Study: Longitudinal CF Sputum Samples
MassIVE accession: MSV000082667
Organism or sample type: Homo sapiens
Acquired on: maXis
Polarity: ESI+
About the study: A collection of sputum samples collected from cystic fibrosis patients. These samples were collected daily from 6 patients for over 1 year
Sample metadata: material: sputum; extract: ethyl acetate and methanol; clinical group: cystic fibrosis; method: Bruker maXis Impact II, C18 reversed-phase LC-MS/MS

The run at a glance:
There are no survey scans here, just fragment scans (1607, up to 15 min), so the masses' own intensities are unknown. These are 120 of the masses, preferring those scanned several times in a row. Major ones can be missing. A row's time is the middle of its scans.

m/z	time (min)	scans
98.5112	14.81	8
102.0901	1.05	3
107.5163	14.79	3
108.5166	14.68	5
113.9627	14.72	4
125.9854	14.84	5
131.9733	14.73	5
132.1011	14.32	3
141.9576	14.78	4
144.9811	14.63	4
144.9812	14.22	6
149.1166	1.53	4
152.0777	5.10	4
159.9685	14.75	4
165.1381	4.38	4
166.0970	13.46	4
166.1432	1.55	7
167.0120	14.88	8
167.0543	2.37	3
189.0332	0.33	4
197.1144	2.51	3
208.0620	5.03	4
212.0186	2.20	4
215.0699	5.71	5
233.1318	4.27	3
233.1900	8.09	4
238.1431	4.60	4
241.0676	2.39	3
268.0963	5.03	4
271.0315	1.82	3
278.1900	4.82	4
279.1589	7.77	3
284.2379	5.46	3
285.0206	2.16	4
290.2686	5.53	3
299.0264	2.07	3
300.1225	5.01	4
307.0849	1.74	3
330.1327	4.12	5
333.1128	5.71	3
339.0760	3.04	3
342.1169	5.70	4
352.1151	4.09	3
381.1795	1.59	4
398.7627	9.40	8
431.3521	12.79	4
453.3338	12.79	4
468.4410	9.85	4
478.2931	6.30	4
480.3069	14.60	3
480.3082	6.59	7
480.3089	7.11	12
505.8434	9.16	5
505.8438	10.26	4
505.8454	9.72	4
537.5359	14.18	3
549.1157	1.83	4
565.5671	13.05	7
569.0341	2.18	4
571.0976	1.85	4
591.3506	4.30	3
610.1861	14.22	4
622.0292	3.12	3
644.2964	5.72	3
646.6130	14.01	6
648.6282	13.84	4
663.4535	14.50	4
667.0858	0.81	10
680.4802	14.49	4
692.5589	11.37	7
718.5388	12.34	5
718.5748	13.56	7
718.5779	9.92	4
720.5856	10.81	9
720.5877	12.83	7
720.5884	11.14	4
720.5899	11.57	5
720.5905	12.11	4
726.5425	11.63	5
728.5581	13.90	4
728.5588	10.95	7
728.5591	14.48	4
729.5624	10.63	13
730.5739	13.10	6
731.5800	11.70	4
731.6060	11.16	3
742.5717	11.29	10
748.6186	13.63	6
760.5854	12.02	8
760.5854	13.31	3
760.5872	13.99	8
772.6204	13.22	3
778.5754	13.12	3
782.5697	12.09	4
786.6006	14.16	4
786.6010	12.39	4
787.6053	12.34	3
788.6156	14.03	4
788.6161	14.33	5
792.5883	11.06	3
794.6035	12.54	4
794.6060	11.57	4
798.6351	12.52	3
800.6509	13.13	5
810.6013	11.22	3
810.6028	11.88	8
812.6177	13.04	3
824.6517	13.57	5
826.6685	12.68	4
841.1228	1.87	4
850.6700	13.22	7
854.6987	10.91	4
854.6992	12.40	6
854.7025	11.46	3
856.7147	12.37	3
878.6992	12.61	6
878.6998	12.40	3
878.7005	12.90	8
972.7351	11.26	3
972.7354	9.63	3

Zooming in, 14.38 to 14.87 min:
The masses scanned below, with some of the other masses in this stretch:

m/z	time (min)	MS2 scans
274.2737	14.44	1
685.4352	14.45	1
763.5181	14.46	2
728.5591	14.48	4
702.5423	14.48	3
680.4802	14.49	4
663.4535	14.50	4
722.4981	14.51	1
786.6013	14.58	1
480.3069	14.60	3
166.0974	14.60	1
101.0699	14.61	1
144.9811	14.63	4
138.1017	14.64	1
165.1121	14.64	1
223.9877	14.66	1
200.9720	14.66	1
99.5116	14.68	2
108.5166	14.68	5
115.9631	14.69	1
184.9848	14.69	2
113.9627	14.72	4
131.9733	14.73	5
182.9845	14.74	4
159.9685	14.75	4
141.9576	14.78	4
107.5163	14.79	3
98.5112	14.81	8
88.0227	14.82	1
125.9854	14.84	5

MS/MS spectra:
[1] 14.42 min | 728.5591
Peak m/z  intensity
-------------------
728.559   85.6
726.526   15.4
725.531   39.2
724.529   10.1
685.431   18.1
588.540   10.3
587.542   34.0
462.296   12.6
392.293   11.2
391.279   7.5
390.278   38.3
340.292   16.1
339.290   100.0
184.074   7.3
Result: Ion formula C41H79NO7P+; adduct and structure open. Likely class: Glycerophospholipids.
Assigned peaks: 339.290 C21H39O3+; 462.296 C23H45NO6P+; 587.542 C39H71O3+ loss of C2H8NO4P; 728.559 precursor

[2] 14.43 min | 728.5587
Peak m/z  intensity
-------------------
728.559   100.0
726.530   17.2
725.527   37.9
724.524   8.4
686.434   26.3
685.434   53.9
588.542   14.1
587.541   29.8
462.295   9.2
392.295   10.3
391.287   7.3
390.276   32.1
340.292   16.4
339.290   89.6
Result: Ion formula C41H79NO7P+; adduct and structure open. Likely class: Glycerophospholipids.
Assigned peaks: 339.290 C21H39O3+; 462.295 C23H45NO6P+; 587.541 C39H71O3+ loss of C2H8NO4P; 728.559 precursor

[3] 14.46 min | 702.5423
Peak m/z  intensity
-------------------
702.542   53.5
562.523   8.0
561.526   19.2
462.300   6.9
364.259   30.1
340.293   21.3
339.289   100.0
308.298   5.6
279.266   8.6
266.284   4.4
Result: Likely formula C39H76NO7P ([M+H]+, ion C39H77NO7P+). Likely class: Glycerophospholipids.
Assigned peaks: 266.284 C18H36N+; 279.266 C19H35O+; 339.289 C21H39O3+; 462.300 C23H45NO6P+; 561.526 C37H69O3+ loss of C2H8NO4P; 702.542 precursor

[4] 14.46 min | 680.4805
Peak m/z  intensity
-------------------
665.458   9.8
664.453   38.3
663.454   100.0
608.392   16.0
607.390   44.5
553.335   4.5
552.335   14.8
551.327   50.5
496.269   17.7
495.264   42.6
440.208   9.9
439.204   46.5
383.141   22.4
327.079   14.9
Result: Ion formula C42H67NO4P+; adduct and structure open. Likely class: Organic phosphoric acids and derivatives.
Assigned peaks: 383.141 C22H24O4P+; 439.204 C26H32O4P+; 495.264 C30H40O4P+ loss of C12H27N; 551.327 C34H48O4P+ loss of C8H19N; 607.390 C38H56O4P+ loss of C4H11N; 663.454 C42H64O4P+ loss of NH3; 664.453 C41H63NO4P+ loss of CH4

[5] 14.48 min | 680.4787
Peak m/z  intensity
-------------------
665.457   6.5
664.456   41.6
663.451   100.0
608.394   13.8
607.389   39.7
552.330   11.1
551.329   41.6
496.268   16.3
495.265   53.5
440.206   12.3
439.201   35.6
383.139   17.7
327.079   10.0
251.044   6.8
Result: [M+NH4]+ of C42H63O4P; probably Tris(2,4-di-tert-butylphenyl)phosphate, CC(C)(C)c1ccc(OP(=O)(Oc2ccc(C(C)(C)C)cc2C(C)(C)C)Oc2ccc(C(C)(C)C)cc2C(C)(C)C)c(C(C)(C)C)c1 or a near isomer. Likely class: Organic phosphoric acids and derivatives.
Assigned peaks: 383.139 C22H24O4P+; 439.201 C26H32O4P+; 495.265 C30H40O4P+ loss of C12H27N; 551.329 C34H48O4P+ loss of C8H19N; 607.389 C38H56O4P+ loss of C4H11N; 663.451 C42H64O4P+ loss of NH3
Structure candidates for C42H63O4P [M+NH4]+, most likely first: Tris(2,4-di-tert-butylphenyl)phosphate, CC(C)(C)c1ccc(OP(=O)(Oc2ccc(C(C)(C)C)cc2C(C)(C)C)Oc2ccc(C(C)(C)C)cc2C(C)(C)C)c(C(C)(C)C)c1 39%; other 61%

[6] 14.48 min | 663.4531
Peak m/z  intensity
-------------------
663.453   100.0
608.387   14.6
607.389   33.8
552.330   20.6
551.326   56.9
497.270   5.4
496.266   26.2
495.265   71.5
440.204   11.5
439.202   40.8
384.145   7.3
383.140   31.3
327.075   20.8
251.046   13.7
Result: Comes out with scan 5, and together they fit one molecule, C42H63O4P, as [M+NH4]+ there and [M+H]+ here. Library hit: Tris(2,4-di-tert-butylphenyl)phosphate; C42H63O4P; [M+H]+; CC(C)(C)c1ccc(OP(=O)(Oc2ccc(C(C)(C)C)cc2C(C)(C)C)Oc2ccc(C(C)(C)C)cc2C(C)(C)C)c(C(C)(C)C)c1. Compound class: Organic phosphoric acids and derivatives.
Assigned peaks: 327.075 C18H16O4P+; 383.140 C22H24O4P+; 439.202 C26H32O4P+; 495.265 C30H40O4P+ loss of C12H24; 551.326 C34H48O4P+ loss of C8H16; 607.389 C38H56O4P+ loss of C4H8; 663.453 precursor

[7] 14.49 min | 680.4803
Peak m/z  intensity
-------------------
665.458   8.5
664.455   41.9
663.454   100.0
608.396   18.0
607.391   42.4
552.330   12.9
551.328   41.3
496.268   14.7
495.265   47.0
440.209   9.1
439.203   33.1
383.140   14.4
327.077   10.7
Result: [M+NH4]+ of C42H63O4P; probably Tris(2,4-di-tert-butylphenyl)phosphate, CC(C)(C)c1ccc(OP(=O)(Oc2ccc(C(C)(C)C)cc2C(C)(C)C)Oc2ccc(C(C)(C)C)cc2C(C)(C)C)c(C(C)(C)C)c1 or a near isomer. Likely class: Organic phosphoric acids and derivatives.
Assigned peaks: 383.140 C22H24O4P+; 439.203 C26H32O4P+; 495.265 C30H40O4P+ loss of C12H27N; 551.328 C34H48O4P+ loss of C8H19N; 607.391 C38H56O4P+ loss of C4H11N; 663.454 C42H64O4P+ loss of NH3
Structure candidates for C42H63O4P [M+NH4]+, most likely first: Tris(2,4-di-tert-butylphenyl)phosphate, CC(C)(C)c1ccc(OP(=O)(Oc2ccc(C(C)(C)C)cc2C(C)(C)C)Oc2ccc(C(C)(C)C)cc2C(C)(C)C)c(C(C)(C)C)c1 40%; other 60%

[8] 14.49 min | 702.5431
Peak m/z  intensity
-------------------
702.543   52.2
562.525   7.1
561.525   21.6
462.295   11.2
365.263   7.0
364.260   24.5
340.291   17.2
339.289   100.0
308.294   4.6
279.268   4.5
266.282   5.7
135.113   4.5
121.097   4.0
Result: Likely formula C39H76NO7P ([M+H]+, ion C39H77NO7P+). Likely class: Glycerophospholipids.
Assigned peaks: 266.282 C18H36N+; 279.268 C19H35O+; 308.294 C20H38NO+; 339.289 C21H39O3+; 462.295 C23H45NO6P+; 561.525 C37H69O3+ loss of C2H8NO4P; 702.543 precursor

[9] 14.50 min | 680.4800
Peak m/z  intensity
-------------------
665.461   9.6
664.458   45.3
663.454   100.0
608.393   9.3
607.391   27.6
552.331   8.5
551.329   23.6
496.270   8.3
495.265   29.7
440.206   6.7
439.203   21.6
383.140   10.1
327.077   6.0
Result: [M+NH4]+ of C42H63O4P; probably Tris(2,4-di-tert-butylphenyl)phosphate, CC(C)(C)c1ccc(OP(=O)(Oc2ccc(C(C)(C)C)cc2C(C)(C)C)Oc2ccc(C(C)(C)C)cc2C(C)(C)C)c(C(C)(C)C)c1 or a near isomer. Likely class: Organic phosphoric acids and derivatives.
Assigned peaks: 383.140 C22H24O4P+; 439.203 C26H32O4P+; 495.265 C30H40O4P+ loss of C12H27N; 551.329 C34H48O4P+ loss of C8H19N; 607.391 C38H56O4P+ loss of C4H11N; 663.454 C42H64O4P+ loss of NH3
Structure candidates for C42H63O4P [M+NH4]+, most likely first: Tris(2,4-di-tert-butylphenyl)phosphate, CC(C)(C)c1ccc(OP(=O)(Oc2ccc(C(C)(C)C)cc2C(C)(C)C)Oc2ccc(C(C)(C)C)cc2C(C)(C)C)c(C(C)(C)C)c1 39%; other 61%

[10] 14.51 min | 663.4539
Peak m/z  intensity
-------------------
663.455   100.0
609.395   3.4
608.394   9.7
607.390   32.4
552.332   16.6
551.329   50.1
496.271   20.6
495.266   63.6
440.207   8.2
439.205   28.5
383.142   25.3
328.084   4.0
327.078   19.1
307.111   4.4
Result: Elutes with scan 5, and together they fit one molecule, C42H63O4P, as [M+NH4]+ there and [M+H]+ here. Tris(2,4-di-tert-butylphenyl)phosphate, C42H63O4P, [M+H]+, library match (level 2). SMILES CC(C)(C)c1ccc(OP(=O)(Oc2ccc(C(C)(C)C)cc2C(C)(C)C)Oc2ccc(C(C)(C)C)cc2C(C)(C)C)c(C(C)(C)C)c1 A positional isomer or stereoisomer could give the same spectrum. Compound class: Organic acids and derivatives / Organic phosphoric acids and derivatives.
Assigned peaks: 383.142 C22H24O4P+; 439.205 C26H32O4P+; 495.266 C30H40O4P+ loss of C12H24; 551.329 C34H48O4P+ loss of C8H16; 607.390 C38H56O4P+ loss of C4H8; 663.455 precursor

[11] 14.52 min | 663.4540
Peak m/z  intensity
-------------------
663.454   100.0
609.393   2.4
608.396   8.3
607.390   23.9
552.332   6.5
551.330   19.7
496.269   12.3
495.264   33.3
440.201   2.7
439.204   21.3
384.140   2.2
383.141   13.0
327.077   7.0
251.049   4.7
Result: Appears at about the same time as scan 5, and together they fit one molecule, C42H63O4P, as [M+NH4]+ there and [M+H]+ here. [M+H]+, C42H63O4P, CC(C)(C)c1ccc(OP(=O)(Oc2ccc(C(C)(C)C)cc2C(C)(C)C)Oc2ccc(C(C)(C)C)cc2C(C)(C)C)c(C(C)(C)C)c1, Tris(2,4-di-tert-butylphenyl)phosphate [level 2]. Belongs to Organic phosphoric acids and derivatives.
Assigned peaks: 383.141 C22H24O4P+; 439.204 C26H32O4P+; 495.264 C30H40O4P+ loss of C12H24; 551.330 C34H48O4P+ loss of C8H16; 607.390 C38H56O4P+ loss of C4H8; 663.454 precursor

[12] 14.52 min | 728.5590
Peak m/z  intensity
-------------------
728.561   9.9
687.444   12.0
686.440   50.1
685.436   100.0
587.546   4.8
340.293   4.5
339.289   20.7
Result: Tentative composition C41H79NO7P+. Much of the strong signal is not assigned to this ion.

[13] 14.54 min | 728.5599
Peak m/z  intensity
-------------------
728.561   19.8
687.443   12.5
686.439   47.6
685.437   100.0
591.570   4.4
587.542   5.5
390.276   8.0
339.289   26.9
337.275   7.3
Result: Ion formula C41H79NO7P+; adduct and structure open. Much of the strong signal is not assigned to this ion.

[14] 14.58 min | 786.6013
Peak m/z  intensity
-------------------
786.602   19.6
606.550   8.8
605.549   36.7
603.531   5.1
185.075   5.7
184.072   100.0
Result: Fragments are those of a phosphatidylcholine. Mass fits PC 36:2, C44H84NO8P, as [M+H]+. Sum composition; the individual chains are not resolved.
Assigned peaks: 603.531 C39H71O4+ loss of C5H14NO4P; 605.549 C39H73O4+ loss of C5H12NO4P; 786.602 precursor

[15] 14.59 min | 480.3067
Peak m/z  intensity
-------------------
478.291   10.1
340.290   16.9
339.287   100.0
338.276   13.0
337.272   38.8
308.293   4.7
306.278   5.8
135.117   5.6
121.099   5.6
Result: Fragments are those of a lysophosphatidylethanolamine. Mass fits LPE 18:1, C23H46NO7P, as [M+H]+. The chain is known only by its carbons and double bonds.
Assigned peaks: 135.117 C10H15+; 306.278 C20H36NO+; 308.293 C20H38NO+ loss of C3H9O6P; 337.272 C21H37O3+; 339.287 C21H39O3+ loss of C2H8NO4P

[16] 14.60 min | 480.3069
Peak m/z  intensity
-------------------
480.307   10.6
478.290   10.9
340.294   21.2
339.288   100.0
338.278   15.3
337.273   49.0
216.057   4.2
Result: Fragments are those of a lysophosphatidylethanolamine. Mass fits LPE 18:1, C23H46NO7P, as [M+H]+. The chain is known only by its carbons and double bonds.
Assigned peaks: 337.273 C21H37O3+; 339.288 C21H39O3+ loss of C2H8NO4P; 480.307 precursor

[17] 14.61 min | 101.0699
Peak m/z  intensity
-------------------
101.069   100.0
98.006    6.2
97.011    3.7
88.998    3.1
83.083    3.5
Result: Tentative composition C4H9N2O+.

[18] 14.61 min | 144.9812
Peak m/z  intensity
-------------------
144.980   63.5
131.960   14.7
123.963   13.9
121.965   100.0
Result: Reads as inorganic or metal-containing ion.

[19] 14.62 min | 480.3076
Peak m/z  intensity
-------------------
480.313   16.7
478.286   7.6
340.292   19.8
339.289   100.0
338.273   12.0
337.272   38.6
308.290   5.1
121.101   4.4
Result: Level 3: LPE 18:1 | C23H46NO7P | [M+H]+. The chain is known only by its carbons and double bonds.
Assigned peaks: 121.101 C9H13+; 337.272 C21H37O3+; 339.289 C21H39O3+ loss of C2H8NO4P; 480.313 precursor

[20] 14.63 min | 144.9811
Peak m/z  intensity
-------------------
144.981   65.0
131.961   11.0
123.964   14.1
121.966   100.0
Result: Reads as inorganic or metal-containing ion.

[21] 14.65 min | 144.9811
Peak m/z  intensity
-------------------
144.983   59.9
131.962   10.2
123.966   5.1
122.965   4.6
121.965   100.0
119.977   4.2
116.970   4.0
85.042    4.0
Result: Reads as inorganic or metal-containing ion.

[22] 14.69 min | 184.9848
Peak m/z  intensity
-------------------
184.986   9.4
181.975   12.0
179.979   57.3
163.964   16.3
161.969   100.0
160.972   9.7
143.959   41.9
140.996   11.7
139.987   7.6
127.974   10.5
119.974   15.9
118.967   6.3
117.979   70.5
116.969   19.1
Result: Reads as inorganic or metal-containing ion.

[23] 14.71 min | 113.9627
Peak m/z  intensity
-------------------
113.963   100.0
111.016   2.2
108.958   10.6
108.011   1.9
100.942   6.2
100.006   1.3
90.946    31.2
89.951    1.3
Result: Reads as inorganic or metal-containing ion.

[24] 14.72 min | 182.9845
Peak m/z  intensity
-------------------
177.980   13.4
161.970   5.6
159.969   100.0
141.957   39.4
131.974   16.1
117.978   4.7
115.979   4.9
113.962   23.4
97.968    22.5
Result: Reads as inorganic or metal-containing ion.

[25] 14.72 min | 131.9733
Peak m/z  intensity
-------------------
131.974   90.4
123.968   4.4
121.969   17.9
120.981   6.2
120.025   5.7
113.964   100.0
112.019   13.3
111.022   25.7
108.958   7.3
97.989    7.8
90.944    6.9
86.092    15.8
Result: Reads as inorganic or metal-containing ion.

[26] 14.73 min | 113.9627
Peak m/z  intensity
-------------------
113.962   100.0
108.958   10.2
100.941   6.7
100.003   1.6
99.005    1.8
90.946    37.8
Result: Reads as inorganic or metal-containing ion. A better scan would help confirm this.

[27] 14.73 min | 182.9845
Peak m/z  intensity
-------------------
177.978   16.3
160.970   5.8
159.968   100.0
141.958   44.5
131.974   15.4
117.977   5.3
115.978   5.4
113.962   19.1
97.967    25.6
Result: Reads as inorganic or metal-containing ion.

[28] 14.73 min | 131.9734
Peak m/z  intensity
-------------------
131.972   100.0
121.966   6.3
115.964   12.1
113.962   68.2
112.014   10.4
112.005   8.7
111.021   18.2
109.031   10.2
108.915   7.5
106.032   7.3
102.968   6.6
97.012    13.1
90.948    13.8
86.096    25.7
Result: Reads as inorganic or metal-containing ion.

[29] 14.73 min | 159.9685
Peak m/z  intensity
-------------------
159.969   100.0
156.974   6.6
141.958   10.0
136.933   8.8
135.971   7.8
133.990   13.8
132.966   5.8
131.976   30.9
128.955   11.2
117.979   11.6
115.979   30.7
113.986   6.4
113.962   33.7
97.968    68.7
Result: Reads as inorganic or metal-containing ion.

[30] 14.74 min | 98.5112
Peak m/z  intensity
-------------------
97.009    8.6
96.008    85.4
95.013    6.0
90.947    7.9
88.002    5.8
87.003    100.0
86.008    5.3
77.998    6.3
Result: Unknown.

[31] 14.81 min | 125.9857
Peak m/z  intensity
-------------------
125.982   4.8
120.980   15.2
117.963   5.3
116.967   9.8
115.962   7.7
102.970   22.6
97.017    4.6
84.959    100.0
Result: Reads as inorganic or metal-containing ion.

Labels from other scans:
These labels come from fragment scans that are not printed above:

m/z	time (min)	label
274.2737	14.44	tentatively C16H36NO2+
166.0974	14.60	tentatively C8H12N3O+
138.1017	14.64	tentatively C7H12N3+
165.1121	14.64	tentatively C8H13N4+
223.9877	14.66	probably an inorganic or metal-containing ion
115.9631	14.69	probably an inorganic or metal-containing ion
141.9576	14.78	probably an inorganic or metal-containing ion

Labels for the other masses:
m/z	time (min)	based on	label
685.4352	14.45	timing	probably [M+Na]+ of the molecule that gives 663.4535 (putatively Tris(2,4-di-tert-butylphenyl)phosphate), usually a lab contaminant
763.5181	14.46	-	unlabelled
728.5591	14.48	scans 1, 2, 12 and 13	C41H79NO7P+
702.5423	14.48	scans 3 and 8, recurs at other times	probably C39H76NO7P [M+H]+ (perhaps background, or a peak's tail)
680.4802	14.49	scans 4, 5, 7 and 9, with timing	probably [M+NH4]+ of the molecule that gives 663.4535 (putatively Tris(2,4-di-tert-butylphenyl)phosphate), usually a lab contaminant
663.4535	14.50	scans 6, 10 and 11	putatively Tris(2,4-di-tert-butylphenyl)phosphate, C42H63O4P [M+H]+, usually a lab contaminant
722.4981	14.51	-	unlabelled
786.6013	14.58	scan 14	PC 36:2, C44H84NO8P [M+H]+
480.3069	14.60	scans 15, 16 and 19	LPE 18:1, C23H46NO7P [M+H]+
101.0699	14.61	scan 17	tentatively C4H9N2O+
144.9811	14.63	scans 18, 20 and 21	probably an inorganic or metal-containing ion
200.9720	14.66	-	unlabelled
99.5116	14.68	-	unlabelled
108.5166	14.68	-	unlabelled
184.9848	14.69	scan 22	probably an inorganic or metal-containing ion
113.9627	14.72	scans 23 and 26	probably an inorganic or metal-containing ion
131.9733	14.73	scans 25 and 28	probably an inorganic or metal-containing ion
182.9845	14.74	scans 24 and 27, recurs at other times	probably an inorganic or metal-containing ion (perhaps background, or a peak's tail)
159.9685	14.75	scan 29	probably an inorganic or metal-containing ion
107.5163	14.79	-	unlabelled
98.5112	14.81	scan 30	unlabelled
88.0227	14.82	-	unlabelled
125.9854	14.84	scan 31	probably an inorganic or metal-containing ion

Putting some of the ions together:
- At 14.50 min, 3 masses probably come from one molecule, putatively Tris(2,4-di-tert-butylphenyl)phosphate (C42H63O4P), usually a lab contaminant: 663.4535 [M+H]+, 685.4352 [M+Na]+ and 680.4802 [M+NH4]+.